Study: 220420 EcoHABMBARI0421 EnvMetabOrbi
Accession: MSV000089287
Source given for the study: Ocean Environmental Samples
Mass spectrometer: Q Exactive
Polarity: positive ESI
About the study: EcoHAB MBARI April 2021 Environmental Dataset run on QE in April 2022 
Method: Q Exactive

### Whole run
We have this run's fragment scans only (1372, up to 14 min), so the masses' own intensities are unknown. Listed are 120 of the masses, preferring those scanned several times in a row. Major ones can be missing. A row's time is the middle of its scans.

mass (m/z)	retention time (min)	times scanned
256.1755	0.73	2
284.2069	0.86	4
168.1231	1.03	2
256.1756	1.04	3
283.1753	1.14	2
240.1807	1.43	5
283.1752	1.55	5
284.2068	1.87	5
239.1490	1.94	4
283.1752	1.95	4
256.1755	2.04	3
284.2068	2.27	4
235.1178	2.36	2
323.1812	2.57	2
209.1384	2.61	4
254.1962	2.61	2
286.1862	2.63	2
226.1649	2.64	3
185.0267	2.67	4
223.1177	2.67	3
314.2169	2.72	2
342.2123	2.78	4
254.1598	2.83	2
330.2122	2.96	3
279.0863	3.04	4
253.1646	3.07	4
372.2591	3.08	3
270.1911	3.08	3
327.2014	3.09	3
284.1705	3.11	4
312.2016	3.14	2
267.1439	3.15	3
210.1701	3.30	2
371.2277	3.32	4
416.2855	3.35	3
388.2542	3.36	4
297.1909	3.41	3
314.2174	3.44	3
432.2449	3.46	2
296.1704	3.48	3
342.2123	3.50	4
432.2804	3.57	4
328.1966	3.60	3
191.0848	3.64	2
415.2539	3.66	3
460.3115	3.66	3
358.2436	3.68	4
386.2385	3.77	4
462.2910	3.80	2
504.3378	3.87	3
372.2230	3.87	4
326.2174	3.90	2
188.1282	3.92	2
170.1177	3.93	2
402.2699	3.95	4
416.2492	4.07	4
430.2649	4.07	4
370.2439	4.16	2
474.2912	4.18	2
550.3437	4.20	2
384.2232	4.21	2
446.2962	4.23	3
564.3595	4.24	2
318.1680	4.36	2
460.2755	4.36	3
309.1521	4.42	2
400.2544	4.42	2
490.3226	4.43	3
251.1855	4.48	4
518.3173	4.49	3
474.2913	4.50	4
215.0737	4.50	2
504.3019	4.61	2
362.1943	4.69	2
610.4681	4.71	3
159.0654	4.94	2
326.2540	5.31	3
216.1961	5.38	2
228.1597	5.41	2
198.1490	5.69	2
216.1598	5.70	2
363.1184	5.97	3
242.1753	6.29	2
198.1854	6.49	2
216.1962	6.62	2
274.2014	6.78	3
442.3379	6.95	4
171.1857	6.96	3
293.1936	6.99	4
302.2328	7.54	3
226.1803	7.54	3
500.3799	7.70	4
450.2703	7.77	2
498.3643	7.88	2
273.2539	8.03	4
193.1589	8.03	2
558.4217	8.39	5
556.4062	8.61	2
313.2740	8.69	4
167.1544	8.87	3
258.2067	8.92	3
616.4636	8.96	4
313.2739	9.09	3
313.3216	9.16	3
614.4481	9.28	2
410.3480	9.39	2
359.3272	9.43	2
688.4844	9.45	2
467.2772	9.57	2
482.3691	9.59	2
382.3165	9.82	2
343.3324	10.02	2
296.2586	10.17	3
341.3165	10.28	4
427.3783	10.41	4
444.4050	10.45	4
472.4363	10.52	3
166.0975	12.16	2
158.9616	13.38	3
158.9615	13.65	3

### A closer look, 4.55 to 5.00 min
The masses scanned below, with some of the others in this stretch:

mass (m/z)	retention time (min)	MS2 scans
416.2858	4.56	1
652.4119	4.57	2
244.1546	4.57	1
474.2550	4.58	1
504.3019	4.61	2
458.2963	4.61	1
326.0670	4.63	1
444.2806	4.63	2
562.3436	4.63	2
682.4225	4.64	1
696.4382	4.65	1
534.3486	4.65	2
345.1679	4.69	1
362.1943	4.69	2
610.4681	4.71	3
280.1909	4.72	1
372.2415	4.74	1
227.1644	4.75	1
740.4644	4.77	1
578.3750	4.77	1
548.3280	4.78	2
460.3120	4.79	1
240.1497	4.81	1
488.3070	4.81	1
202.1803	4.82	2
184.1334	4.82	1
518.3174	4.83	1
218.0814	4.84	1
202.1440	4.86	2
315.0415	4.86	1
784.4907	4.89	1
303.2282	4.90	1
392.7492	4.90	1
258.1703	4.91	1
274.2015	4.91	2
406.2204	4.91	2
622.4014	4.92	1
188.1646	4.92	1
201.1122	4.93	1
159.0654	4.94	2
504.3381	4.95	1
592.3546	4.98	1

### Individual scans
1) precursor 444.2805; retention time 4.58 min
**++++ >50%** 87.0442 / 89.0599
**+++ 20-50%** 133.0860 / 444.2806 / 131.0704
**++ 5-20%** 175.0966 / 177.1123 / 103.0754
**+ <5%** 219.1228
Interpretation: Likely formula C19H38O10 ([M+NH4]+, ion C19H42NO10+).
Fragment ions:
87.0442: C4H7O2+
89.0599: C4H9O2+
103.0754: C5H11O2+
131.0704: C6H11O3+
133.0860: C6H13O3+
175.0966: C8H15O4+
177.1123: C8H17O4+
219.1228: C10H19O5+
444.2806: precursor
Structure candidates for C19H38O10 [M+NH4]+, most likely first:
COCCOCCOCCOCCOCCOCCOCCOCCC(=O)OC: 0.14
OCCOCCOCCOCCOCCOCCOCCOCCOCC1CO1: 0.05
not listed: 0.81

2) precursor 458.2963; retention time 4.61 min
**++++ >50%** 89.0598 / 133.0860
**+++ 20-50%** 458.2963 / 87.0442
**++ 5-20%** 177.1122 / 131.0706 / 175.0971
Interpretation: Likely formula C20H40O10 ([M+NH4]+, ion C20H44NO10+). Likely class: Organooxygen compounds.
Fragment ions:
87.0442: C4H7O2+
89.0598: C4H9O2+
131.0706: C6H11O3+
133.0860: C6H13O3+
175.0971: C8H15O4+
177.1122: C8H17O4+
458.2963: precursor
Structure candidates, most likely first:
1,4,7,10,13,16,19,22,25,28-decaoxacyclotriacontane, C1COCCOCCOCCOCCOCCOCCOCCOCCOCCO1 as [M+NH4]+: 0.15
NCCOCCOCCOCCOCCOCCOCCOCCOCCOCCO as [M+H]+: 0.11
C=COCCOCCOCCOCCOCCOCCOCCOCCOCCO as [M+NH4]+ (in silico): 0.08
not listed: 0.66

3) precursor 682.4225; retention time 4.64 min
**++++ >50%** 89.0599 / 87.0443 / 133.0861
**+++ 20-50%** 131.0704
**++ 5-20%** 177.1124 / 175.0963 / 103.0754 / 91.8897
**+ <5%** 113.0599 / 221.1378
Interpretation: Likely formula C29H60O16 ([M+NH4]+, ion C29H64NO16+).
Fragment ions:
87.0443: C4H7O2+
89.0599: C4H9O2+
103.0754: C5H11O2+
113.0599: C6H9O2+
131.0704: C6H11O3+
133.0861: C6H13O3+
175.0963: C8H15O4+
177.1124: C8H17O4+
221.1378: C10H21O5+

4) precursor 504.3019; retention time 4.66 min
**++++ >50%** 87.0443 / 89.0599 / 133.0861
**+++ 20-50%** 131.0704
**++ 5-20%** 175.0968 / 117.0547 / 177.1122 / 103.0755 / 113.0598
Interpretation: Likely formula C21H42O12 ([M+NH4]+, ion C21H46NO12+).
Fragment ions:
87.0443: C4H7O2+
89.0599: C4H9O2+
103.0755: C5H11O2+
113.0598: C6H9O2+
117.0547: C5H9O3+
131.0704: C6H11O3+
133.0861: C6H13O3+
175.0968: C8H15O4+
177.1122: C8H17O4+
Structure candidates for C21H42O12 [M+NH4]+, most likely first:
O=C(O)CCOCCOCCOCCOCCOCCOCCOCCOCCOCCO: 0.13
COC(=O)COCCOCCOCCOCCOCCOCCOCCOCCOCCO: 0.12
not listed: 0.75

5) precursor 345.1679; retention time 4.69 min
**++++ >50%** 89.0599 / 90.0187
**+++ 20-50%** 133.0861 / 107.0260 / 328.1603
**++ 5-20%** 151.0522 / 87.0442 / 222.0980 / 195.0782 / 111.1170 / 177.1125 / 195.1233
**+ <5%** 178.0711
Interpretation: [M+H]+ of C14H29ClO7; best candidate, uncertain: OCCOCCOCCOCCOCCOCCOCCCl. Likely class: Organooxygen compounds.
Fragment ions:
87.0442: C4H7O2+
89.0599: C4H9O2+
107.0260: C4H8ClO+
111.1170: C8H15+
133.0861: C6H13O3+
151.0522: C6H12ClO2+
177.1125: C8H17O4+
195.0782: C8H16ClO3+
195.1233: C8H19O5+
Structure candidates for C14H29ClO7 [M+H]+, most likely first:
OCCOCCOCCOCCOCCOCCOCCCl: 0.57
not listed: 0.43

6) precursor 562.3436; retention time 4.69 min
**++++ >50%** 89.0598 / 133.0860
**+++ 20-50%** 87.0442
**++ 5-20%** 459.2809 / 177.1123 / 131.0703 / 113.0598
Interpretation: Likely formula C24H48O13 ([M+NH4]+, ion C24H52NO13+).
Fragment ions:
87.0442: C4H7O2+
89.0598: C4H9O2+
113.0598: C6H9O2+
131.0703: C6H11O3+
133.0860: C6H13O3+
177.1123: C8H17O4+
459.2809: C20H43O11+
Structure candidates for C24H48O13 [M+NH4]+, most likely first:
COC(=O)CCOCCOCCOCCOCCOCCOCCOCCOCCOCCOCCO: 0.40
O=C(O)CCCOCCOCCOCCOCCOCCOCCOCCOCCOCCOCCO (in silico): 0.04
not listed: 0.56

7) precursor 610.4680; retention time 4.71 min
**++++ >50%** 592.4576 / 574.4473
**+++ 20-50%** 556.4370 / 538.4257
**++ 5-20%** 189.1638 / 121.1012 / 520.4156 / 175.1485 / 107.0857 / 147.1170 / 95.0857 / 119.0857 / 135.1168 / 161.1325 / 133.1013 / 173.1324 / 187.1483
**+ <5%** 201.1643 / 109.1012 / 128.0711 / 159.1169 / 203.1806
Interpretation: Likely formula C35H63NO7 ([M+H]+, ion C35H64NO7+).
Fragment ions:
95.0857: C7H11+
107.0857: C8H11+
109.1012: C8H13+
119.0857: C9H11+
121.1012: C9H13+
128.0711: C6H10NO2+
133.1013: C10H13+
135.1168: C10H15+
147.1170: C11H15+
159.1169: C12H15+
161.1325: C12H17+
173.1324: C13H17+
175.1485: C13H19+
187.1483: C14H19+
189.1638: C14H21+
201.1643: C15H21+
203.1806: C15H23+
520.4156: C35H54NO2+
538.4257: C35H56NO3+
556.4370: C35H58NO4+ (loss of 3 H2O)
574.4473: C35H60NO5+ (loss of 2 H2O)
592.4576: C35H62NO6+ (loss of H2O)

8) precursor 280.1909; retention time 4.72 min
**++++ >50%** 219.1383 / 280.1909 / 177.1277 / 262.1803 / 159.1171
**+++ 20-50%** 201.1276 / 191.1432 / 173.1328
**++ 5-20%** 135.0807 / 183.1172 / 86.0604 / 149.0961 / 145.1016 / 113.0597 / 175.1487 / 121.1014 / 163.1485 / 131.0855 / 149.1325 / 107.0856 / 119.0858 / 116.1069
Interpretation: The ion is C16H26NO3+.
Fragment ions:
86.0604: C4H8NO+
107.0856: C8H11+
113.0597: C6H9O2+
116.1069: C6H14NO+
119.0858: C9H11+
121.1014: C9H13+
131.0855: C10H11+
135.0807: C9H11O+
145.1016: C11H13+
149.0961: C10H13O+
149.1325: C11H17+
159.1171: C12H15+
163.1485: C12H19+
173.1328: C13H17+
175.1487: C13H19+
177.1277: C12H17O+
183.1172: C14H15+
191.1432: C13H19O+ (loss of C3H7NO2)
201.1276: C14H17O+
219.1383: C14H19O2+ (loss of C2H7NO)
262.1803: C16H24NO2+ (loss of H2O)
280.1909: precursor

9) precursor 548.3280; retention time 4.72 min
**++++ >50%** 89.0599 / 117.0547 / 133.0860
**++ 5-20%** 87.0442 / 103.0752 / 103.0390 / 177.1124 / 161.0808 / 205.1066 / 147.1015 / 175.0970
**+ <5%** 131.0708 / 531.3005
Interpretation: [M+NH4]+ of C23H46O13, probably COC(=O)COCCOCCOCCOCCOCCOCCOCCOCCOCCOCCO. Likely class: Carboxylic acids and derivatives.
Fragment ions:
87.0442: C4H7O2+
89.0599: C4H9O2+ from *CCOCCO
103.0390: C4H7O3+
103.0752: C5H11O2+
117.0547: C5H9O3+
131.0708: C6H11O3+
133.0860: C6H13O3+ from *CCOCCOCCO
147.1015: C7H15O3+
161.0808: C7H13O4+
175.0970: C8H15O4+
177.1124: C8H17O4+ from *CCOCCOCCOCCO
205.1066: C9H17O5+
531.3005: C23H47O13+ (loss of NH3)
Structure candidates for C23H46O13 [M+NH4]+, most likely first:
COC(=O)COCCOCCOCCOCCOCCOCCOCCOCCOCCOCCO: 0.71
O=C(O)CCOCCOCCOCCOCCOCCOCCOCCOCCOCCOCCO: 0.04
not listed: 0.25

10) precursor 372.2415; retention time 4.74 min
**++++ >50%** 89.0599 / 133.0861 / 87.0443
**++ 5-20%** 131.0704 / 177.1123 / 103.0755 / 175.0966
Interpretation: Fragments with one fitting formula: 133.0861 C6H13O3+, 131.0704 C6H11O3+, 103.0755 C5H11O2+, 89.0599 C4H9O2+, 87.0443 C4H7O2+.

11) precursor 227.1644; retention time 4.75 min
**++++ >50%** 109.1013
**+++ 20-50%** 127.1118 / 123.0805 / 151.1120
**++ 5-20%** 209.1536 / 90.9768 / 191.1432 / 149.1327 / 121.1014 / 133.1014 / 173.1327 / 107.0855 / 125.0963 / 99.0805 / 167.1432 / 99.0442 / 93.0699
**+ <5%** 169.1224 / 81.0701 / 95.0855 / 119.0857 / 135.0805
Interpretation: Likely formula C13H22O3 ([M+H]+, ion C13H23O3+).
Fragment ions:
81.0701: C6H9+
93.0699: C7H9+
95.0855: C7H11+
99.0442: C5H7O2+
99.0805: C6H11O+
107.0855: C8H11+
109.1013: C8H13+
119.0857: C9H11+
121.1014: C9H13+
123.0805: C8H11O+
125.0963: C8H13O+
127.1118: C8H15O+
133.1014: C10H13+
149.1327: C11H17+ (loss of C2H6O3)
151.1120: C10H15O+ (loss of C3H8O2)
167.1432: C11H19O+ (loss of C2H4O2)
169.1224: C10H17O2+ (loss of C3H6O)
173.1327: C13H17+ (loss of 3 H2O)
191.1432: C13H19O+ (loss of 2 H2O)
209.1536: C13H21O2+ (loss of H2O)
Structure candidates for C13H22O3 [M+H]+, most likely first:
6,6-dimethyl-2,5,10-undecanetrione, CC(=O)CCCC(C)(C)C(=O)CCC(C)=O: 0.19
not listed: 0.81

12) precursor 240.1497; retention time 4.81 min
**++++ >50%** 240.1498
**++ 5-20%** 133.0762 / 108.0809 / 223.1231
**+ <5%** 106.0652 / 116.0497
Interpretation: Ditolylguanidine, C15H17N3, [M+H]+, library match (level 2). SMILES c1cccc(NC(=N)Nc2ccccc2C)c1C Stereochemistry is not determined. Compound class: Benzenoids > Benzene and substituted derivatives.
Fragment ions:
106.0652: C7H8N+ from *Nc1ccccc1C
108.0809: C7H10N+ from *Nc1ccccc1C
116.0497: C8H6N+
133.0762: C8H9N2+ from *C(=N)Nc1ccccc1C
223.1231: C15H15N2+ (loss of NH3)
240.1498: precursor

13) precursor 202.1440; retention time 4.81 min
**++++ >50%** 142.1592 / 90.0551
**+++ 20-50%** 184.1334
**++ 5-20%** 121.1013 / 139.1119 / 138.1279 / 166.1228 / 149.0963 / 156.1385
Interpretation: Likely formula C10H19NO3 ([M+H]+, ion C10H20NO3+).
Fragment ions:
90.0551: C3H8NO2+
121.1013: C9H13+
138.1279: C9H16N+ (loss of CH2O2 + H2O)
139.1119: C9H15O+ (loss of CH5NO2)
149.0963: C10H13O+ (loss of 2 H2O + NH3)
156.1385: C9H18NO+ (loss of CH2O2)
166.1228: C10H16NO+ (loss of 2 H2O)
184.1334: C10H18NO2+ (loss of H2O)

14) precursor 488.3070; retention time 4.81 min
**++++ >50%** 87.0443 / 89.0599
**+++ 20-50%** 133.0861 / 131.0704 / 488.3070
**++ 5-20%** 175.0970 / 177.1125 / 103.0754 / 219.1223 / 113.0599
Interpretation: Likely formula C21H42O11 ([M+NH4]+, ion C21H46NO11+).
Fragment ions:
87.0443: C4H7O2+
89.0599: C4H9O2+
103.0754: C5H11O2+
113.0599: C6H9O2+
131.0704: C6H11O3+
133.0861: C6H13O3+
175.0970: C8H15O4+
177.1125: C8H17O4+
219.1223: C10H19O5+
488.3070: precursor
Structure candidates, most likely first:
OCCOCCOCCOCCOCCOCCOCCOCCOCCOCC1CO1 as [M+NH4]+: 0.12
COCCOCCOCCOCCOCCOCCOCCOCCOCCC(=O)OC as [M+NH4]+: 0.09
NCOCCOCCOCCOCCOCCOCCOCCOCCOCCOCCO as [M+H]+: 0.05
not listed: 0.74

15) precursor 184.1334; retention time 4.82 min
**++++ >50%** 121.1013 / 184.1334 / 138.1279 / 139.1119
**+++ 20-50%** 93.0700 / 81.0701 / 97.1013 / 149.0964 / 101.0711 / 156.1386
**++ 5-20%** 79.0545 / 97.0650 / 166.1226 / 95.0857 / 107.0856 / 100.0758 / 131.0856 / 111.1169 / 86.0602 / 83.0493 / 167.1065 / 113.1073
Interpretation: Elutes with scan 13, and the two masses fit one molecule, C10H19NO3, as [M+H]+ there and [M+H-H2O]+ here. The ion is then C10H18NO2+.
Fragment ions:
79.0545: C6H7+
81.0701: C6H9+
83.0493: C5H7O+
93.0700: C7H9+ (loss of C3H9NO2)
95.0857: C7H11+ (loss of C3H7NO2)
97.0650: C6H9O+ (loss of C4H9NO)
97.1013: C7H13+ (loss of C3H5NO2)
107.0856: C8H11+ (loss of C2H7NO2)
111.1169: C8H15+ (loss of C2H3NO2)
121.1013: C9H13+ (loss of CH5NO2)
131.0856: C10H11+ (loss of 2 H2O + NH3)
138.1279: C9H16N+ (loss of CH2O2)
139.1119: C9H15O+ (loss of CH3NO)
149.0964: C10H13O+ (loss of H2O + NH3)
156.1386: C9H18NO+ (loss of CO)
166.1226: C10H16NO+ (loss of H2O)
167.1065: C10H15O2+ (loss of NH3)
184.1334: precursor

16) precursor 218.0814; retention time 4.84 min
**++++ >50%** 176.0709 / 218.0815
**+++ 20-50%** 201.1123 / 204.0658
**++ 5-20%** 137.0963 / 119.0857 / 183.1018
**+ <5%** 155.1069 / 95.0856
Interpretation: Likely formula C12H11NO3 ([M+H]+, ion C12H12NO3+).
Fragment ions:
119.0857: C9H11+ (loss of C3HNO3)
176.0709: C10H10NO2+ (loss of C2H2O)
204.0658: C11H10NO3+ (loss of CH2)
218.0815: precursor
Structure candidates for C12H11NO3 [M+H]+, most likely first:
methyl 4-methoxyquinoline-2-carboxylate, COC(=O)c1cc(OC)c2ccccc2n1: 0.29
not listed: 0.71

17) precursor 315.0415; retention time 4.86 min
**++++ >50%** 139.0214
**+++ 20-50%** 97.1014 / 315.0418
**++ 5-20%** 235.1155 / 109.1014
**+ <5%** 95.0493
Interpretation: Formula candidates: C14H20BrOS+, score 0.08. Fragments with one fitting formula: 109.1014 C8H13+, 97.1014 C7H13+.

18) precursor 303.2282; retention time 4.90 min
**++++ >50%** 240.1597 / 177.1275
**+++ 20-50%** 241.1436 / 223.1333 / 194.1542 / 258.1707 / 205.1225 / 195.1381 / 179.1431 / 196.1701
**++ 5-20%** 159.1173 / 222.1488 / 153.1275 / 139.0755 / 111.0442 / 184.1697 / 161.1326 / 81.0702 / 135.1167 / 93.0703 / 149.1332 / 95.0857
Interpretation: Formula candidates: C15H31N2O4+, score 0.34. Mass differences fit C2H7N to 258.1707. Fragments with one fitting formula: 153.1275 C10H17O+, 139.0755 C8H11O2+, 135.1167 C10H15+, 111.0442 C6H7O2+, 95.0857 C7H11+, 93.0703 C7H9+, 81.0702 C6H9+.

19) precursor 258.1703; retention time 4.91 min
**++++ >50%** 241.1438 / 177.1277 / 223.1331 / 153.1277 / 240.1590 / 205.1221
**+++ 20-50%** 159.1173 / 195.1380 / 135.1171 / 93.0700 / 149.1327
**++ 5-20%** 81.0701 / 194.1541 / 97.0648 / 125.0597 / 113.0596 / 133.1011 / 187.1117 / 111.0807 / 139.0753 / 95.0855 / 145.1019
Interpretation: The ion is C13H24NO4+.
Fragment ions:
81.0701: C6H9+
93.0700: C7H9+
95.0855: C7H11+
97.0648: C6H9O+
111.0807: C7H11O+
113.0596: C6H9O2+
125.0597: C7H9O2+
133.1011: C10H13+
135.1171: C10H15+
139.0753: C8H11O2+
145.1019: C11H13+
149.1327: C11H17+
153.1277: C10H17O+
159.1173: C12H15+
177.1277: C12H17O+
187.1117: C13H15O+
194.1541: C12H20NO+ (loss of CH2O2 + H2O)
195.1380: C12H19O2+ (loss of CH5NO2)
205.1221: C13H17O2+ (loss of 2 H2O + NH3)
223.1331: C13H19O3+ (loss of H2O + NH3)
240.1590: C13H22NO3+ (loss of H2O)
241.1438: C13H21O4+ (loss of NH3)

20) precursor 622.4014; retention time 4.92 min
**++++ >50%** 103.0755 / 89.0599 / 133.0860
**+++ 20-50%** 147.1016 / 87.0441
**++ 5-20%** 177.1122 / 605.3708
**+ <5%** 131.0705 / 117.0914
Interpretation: [M+NH4]+ of C27H56O14; best candidate, uncertain: COCCOCCOCCOCCOCCOCCOCCOCCOCCOCCOCCOCCOCCO. Likely class: Organooxygen compounds.
Fragment ions:
87.0441: C4H7O2+
89.0599: C4H9O2+
103.0755: C5H11O2+
117.0914: C6H13O2+
131.0705: C6H11O3+
133.0860: C6H13O3+
147.1016: C7H15O3+
177.1122: C8H17O4+
Structure candidates for C27H56O14 [M+NH4]+, most likely first:
COCCOCCOCCOCCOCCOCCOCCOCCOCCOCCOCCOCCOCCO: 0.64
not listed: 0.36

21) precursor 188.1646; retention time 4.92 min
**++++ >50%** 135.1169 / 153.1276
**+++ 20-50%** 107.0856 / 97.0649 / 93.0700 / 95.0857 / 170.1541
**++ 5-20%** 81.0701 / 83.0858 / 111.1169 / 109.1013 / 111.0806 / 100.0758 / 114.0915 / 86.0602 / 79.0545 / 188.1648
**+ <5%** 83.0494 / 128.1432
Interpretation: The ion is C10H22NO2+.
Fragment ions:
79.0545: C6H7+
81.0701: C6H9+
83.0494: C5H7O+
83.0858: C6H11+
86.0602: C4H8NO+
93.0700: C7H9+
95.0857: C7H11+
97.0649: C6H9O+
100.0758: C5H10NO+ (loss of C5H12O)
107.0856: C8H11+
109.1013: C8H13+
111.0806: C7H11O+
111.1169: C8H15+ (loss of C2H7NO2)
114.0915: C6H12NO+ (loss of C4H10O)
128.1432: C8H18N+ (loss of C2H4O2)
135.1169: C10H15+ (loss of 2 H2O + NH3)
153.1276: C10H17O+ (loss of H2O + NH3)
170.1541: C10H20NO+ (loss of H2O)
188.1648: precursor

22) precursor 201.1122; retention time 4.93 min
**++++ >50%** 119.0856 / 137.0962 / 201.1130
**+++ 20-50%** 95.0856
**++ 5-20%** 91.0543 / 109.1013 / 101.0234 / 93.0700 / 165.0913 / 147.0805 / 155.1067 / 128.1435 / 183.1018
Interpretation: The ion is C10H17O4+.
Fragment ions:
91.0543: C7H7+
93.0700: C7H9+
95.0856: C7H11+
101.0234: C4H5O3+
109.1013: C8H13+ (loss of C2H4O4)
119.0856: C9H11+
137.0962: C9H13O+ (loss of CH2O2 + H2O)
147.0805: C10H11O+ (loss of 3 H2O)
155.1067: C9H15O2+ (loss of CH2O2)
165.0913: C10H13O2+ (loss of 2 H2O)
183.1018: C10H15O3+ (loss of H2O)
201.1130: precursor

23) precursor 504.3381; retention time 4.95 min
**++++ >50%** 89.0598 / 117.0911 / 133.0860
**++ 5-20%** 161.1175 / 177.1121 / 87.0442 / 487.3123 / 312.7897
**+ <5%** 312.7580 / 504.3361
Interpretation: [M+NH4]+ of C22H46O11; best candidate, uncertain: CCOCCOCCOCCOCCOCCOCCOCCOCCOCCOCCO. Likely class: Organooxygen compounds.
Fragment ions:
87.0442: C4H7O2+
89.0598: C4H9O2+
117.0911: C6H13O2+
133.0860: C6H13O3+
161.1175: C8H17O3+
177.1121: C8H17O4+
487.3123: C22H47O11+ (loss of NH3)
504.3361: precursor
Structure candidates for C22H46O11 [M+NH4]+, most likely first:
CCOCCOCCOCCOCCOCCOCCOCCOCCOCCOCCO: 0.60
not listed: 0.40

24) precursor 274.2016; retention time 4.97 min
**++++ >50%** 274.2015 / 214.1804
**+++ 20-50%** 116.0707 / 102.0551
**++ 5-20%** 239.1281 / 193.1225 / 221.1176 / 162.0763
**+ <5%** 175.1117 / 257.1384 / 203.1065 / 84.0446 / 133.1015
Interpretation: Likely formula C14H27NO4 ([M+H]+, ion C14H28NO4+). Likely class: Carboxylic acids and derivatives.
Fragment ions:
84.0446: C4H6NO+
102.0551: C4H8NO2+
116.0707: C5H10NO2+
133.1015: C10H13+
162.0763: C6H12NO4+
175.1117: C12H15O+
193.1225: C12H17O2+
214.1804: C12H24NO2+ (loss of C2H4O2)
274.2015: precursor
Structure candidates for C14H27NO4 [M+H]+, most likely first:
3-[2-carboxyethyl(octyl)amino]propanoic acid, CCCCCCCCN(CCC(=O)O)CCC(=O)O: 0.36
3-[2-carboxyethyl(2-ethylhexyl)amino]propanoic acid, CCCCC(CC)CN(CCC(=O)O)CCC(=O)O: 0.18
not listed: 0.46

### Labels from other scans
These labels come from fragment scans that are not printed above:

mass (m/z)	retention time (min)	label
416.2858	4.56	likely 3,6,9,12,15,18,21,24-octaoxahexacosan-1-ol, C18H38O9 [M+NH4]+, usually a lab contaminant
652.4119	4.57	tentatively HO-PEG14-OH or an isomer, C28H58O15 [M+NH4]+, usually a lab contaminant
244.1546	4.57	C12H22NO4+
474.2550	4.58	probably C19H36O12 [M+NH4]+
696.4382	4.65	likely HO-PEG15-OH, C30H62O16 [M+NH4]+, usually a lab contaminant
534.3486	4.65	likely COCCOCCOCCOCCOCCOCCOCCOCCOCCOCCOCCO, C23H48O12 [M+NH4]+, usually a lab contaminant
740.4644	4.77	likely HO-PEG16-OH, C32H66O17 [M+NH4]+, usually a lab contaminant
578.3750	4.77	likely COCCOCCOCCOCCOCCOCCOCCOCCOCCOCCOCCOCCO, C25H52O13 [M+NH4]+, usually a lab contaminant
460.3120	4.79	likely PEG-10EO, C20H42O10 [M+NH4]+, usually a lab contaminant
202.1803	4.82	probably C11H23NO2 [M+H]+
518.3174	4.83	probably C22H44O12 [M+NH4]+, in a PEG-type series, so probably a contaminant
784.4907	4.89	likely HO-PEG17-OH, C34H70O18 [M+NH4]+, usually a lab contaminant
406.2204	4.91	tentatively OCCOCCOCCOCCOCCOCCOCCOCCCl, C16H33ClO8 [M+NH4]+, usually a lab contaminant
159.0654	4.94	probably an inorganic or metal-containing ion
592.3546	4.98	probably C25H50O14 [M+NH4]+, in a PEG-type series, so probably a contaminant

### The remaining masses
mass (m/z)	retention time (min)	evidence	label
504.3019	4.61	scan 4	probably C21H42O12 [M+NH4]+, in a PEG-type series, so probably a contaminant
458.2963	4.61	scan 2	probably C20H40O10 [M+NH4]+, in a PEG-type series, so probably a contaminant
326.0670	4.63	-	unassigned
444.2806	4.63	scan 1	probably C19H38O10 [M+NH4]+, in a PEG-type series, so probably a contaminant
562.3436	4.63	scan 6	probably C24H48O13 [M+NH4]+, in a PEG-type series, so probably a contaminant
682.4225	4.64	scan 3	probably C29H60O16 [M+NH4]+, in a PEG-type series, so probably a contaminant
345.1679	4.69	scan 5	tentatively OCCOCCOCCOCCOCCOCCOCCCl, C14H29ClO7 [M+H]+, usually a lab contaminant
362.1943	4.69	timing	probably [M+NH4]+ of the molecule that gives 345.1679 (tentatively OCCOCCOCCOCCOCCOCCOCCCl), usually a lab contaminant
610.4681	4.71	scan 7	probably C35H63NO7 [M+H]+
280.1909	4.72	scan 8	C16H26NO3+
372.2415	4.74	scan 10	unassigned
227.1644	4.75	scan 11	probably C13H22O3 [M+H]+
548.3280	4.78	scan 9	likely COC(=O)COCCOCCOCCOCCOCCOCCOCCOCCOCCOCCO, C23H46O13 [M+NH4]+, usually a lab contaminant
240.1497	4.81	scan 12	putatively Ditolylguanidine, C15H17N3 [M+H]+, usually a lab contaminant
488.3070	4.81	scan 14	probably C21H42O11 [M+NH4]+, in a PEG-type series, so probably a contaminant
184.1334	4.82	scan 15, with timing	probably [M+H-H2O]+ of the molecule that gives 202.1440 (C10H19NO3)
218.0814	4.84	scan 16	probably C12H11NO3 [M+H]+
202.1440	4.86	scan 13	probably C10H19NO3 [M+H]+
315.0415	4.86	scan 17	unassigned
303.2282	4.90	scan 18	unassigned
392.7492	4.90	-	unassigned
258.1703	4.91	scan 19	C13H24NO4+
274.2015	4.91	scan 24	probably C14H27NO4 [M+H]+
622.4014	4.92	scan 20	tentatively COCCOCCOCCOCCOCCOCCOCCOCCOCCOCCOCCOCCOCCO, C27H56O14 [M+NH4]+, usually a lab contaminant
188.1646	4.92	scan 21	C10H22NO2+
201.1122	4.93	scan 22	C10H17O4+
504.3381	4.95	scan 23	tentatively CCOCCOCCOCCOCCOCCOCCOCCOCCOCCOCCO, C22H46O11 [M+NH4]+, usually a lab contaminant

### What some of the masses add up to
- At 4.69 min, 2 masses probably come from one molecule, tentatively OCCOCCOCCOCCOCCOCCOCCCl (C14H29ClO7), usually a lab contaminant: 345.1679 [M+H]+ and 362.1943 [M+NH4]+.
- At 4.86 min, 2 masses probably come from one molecule, C10H19NO3: 202.1440 [M+H]+ and 184.1334 [M+H-H2O]+.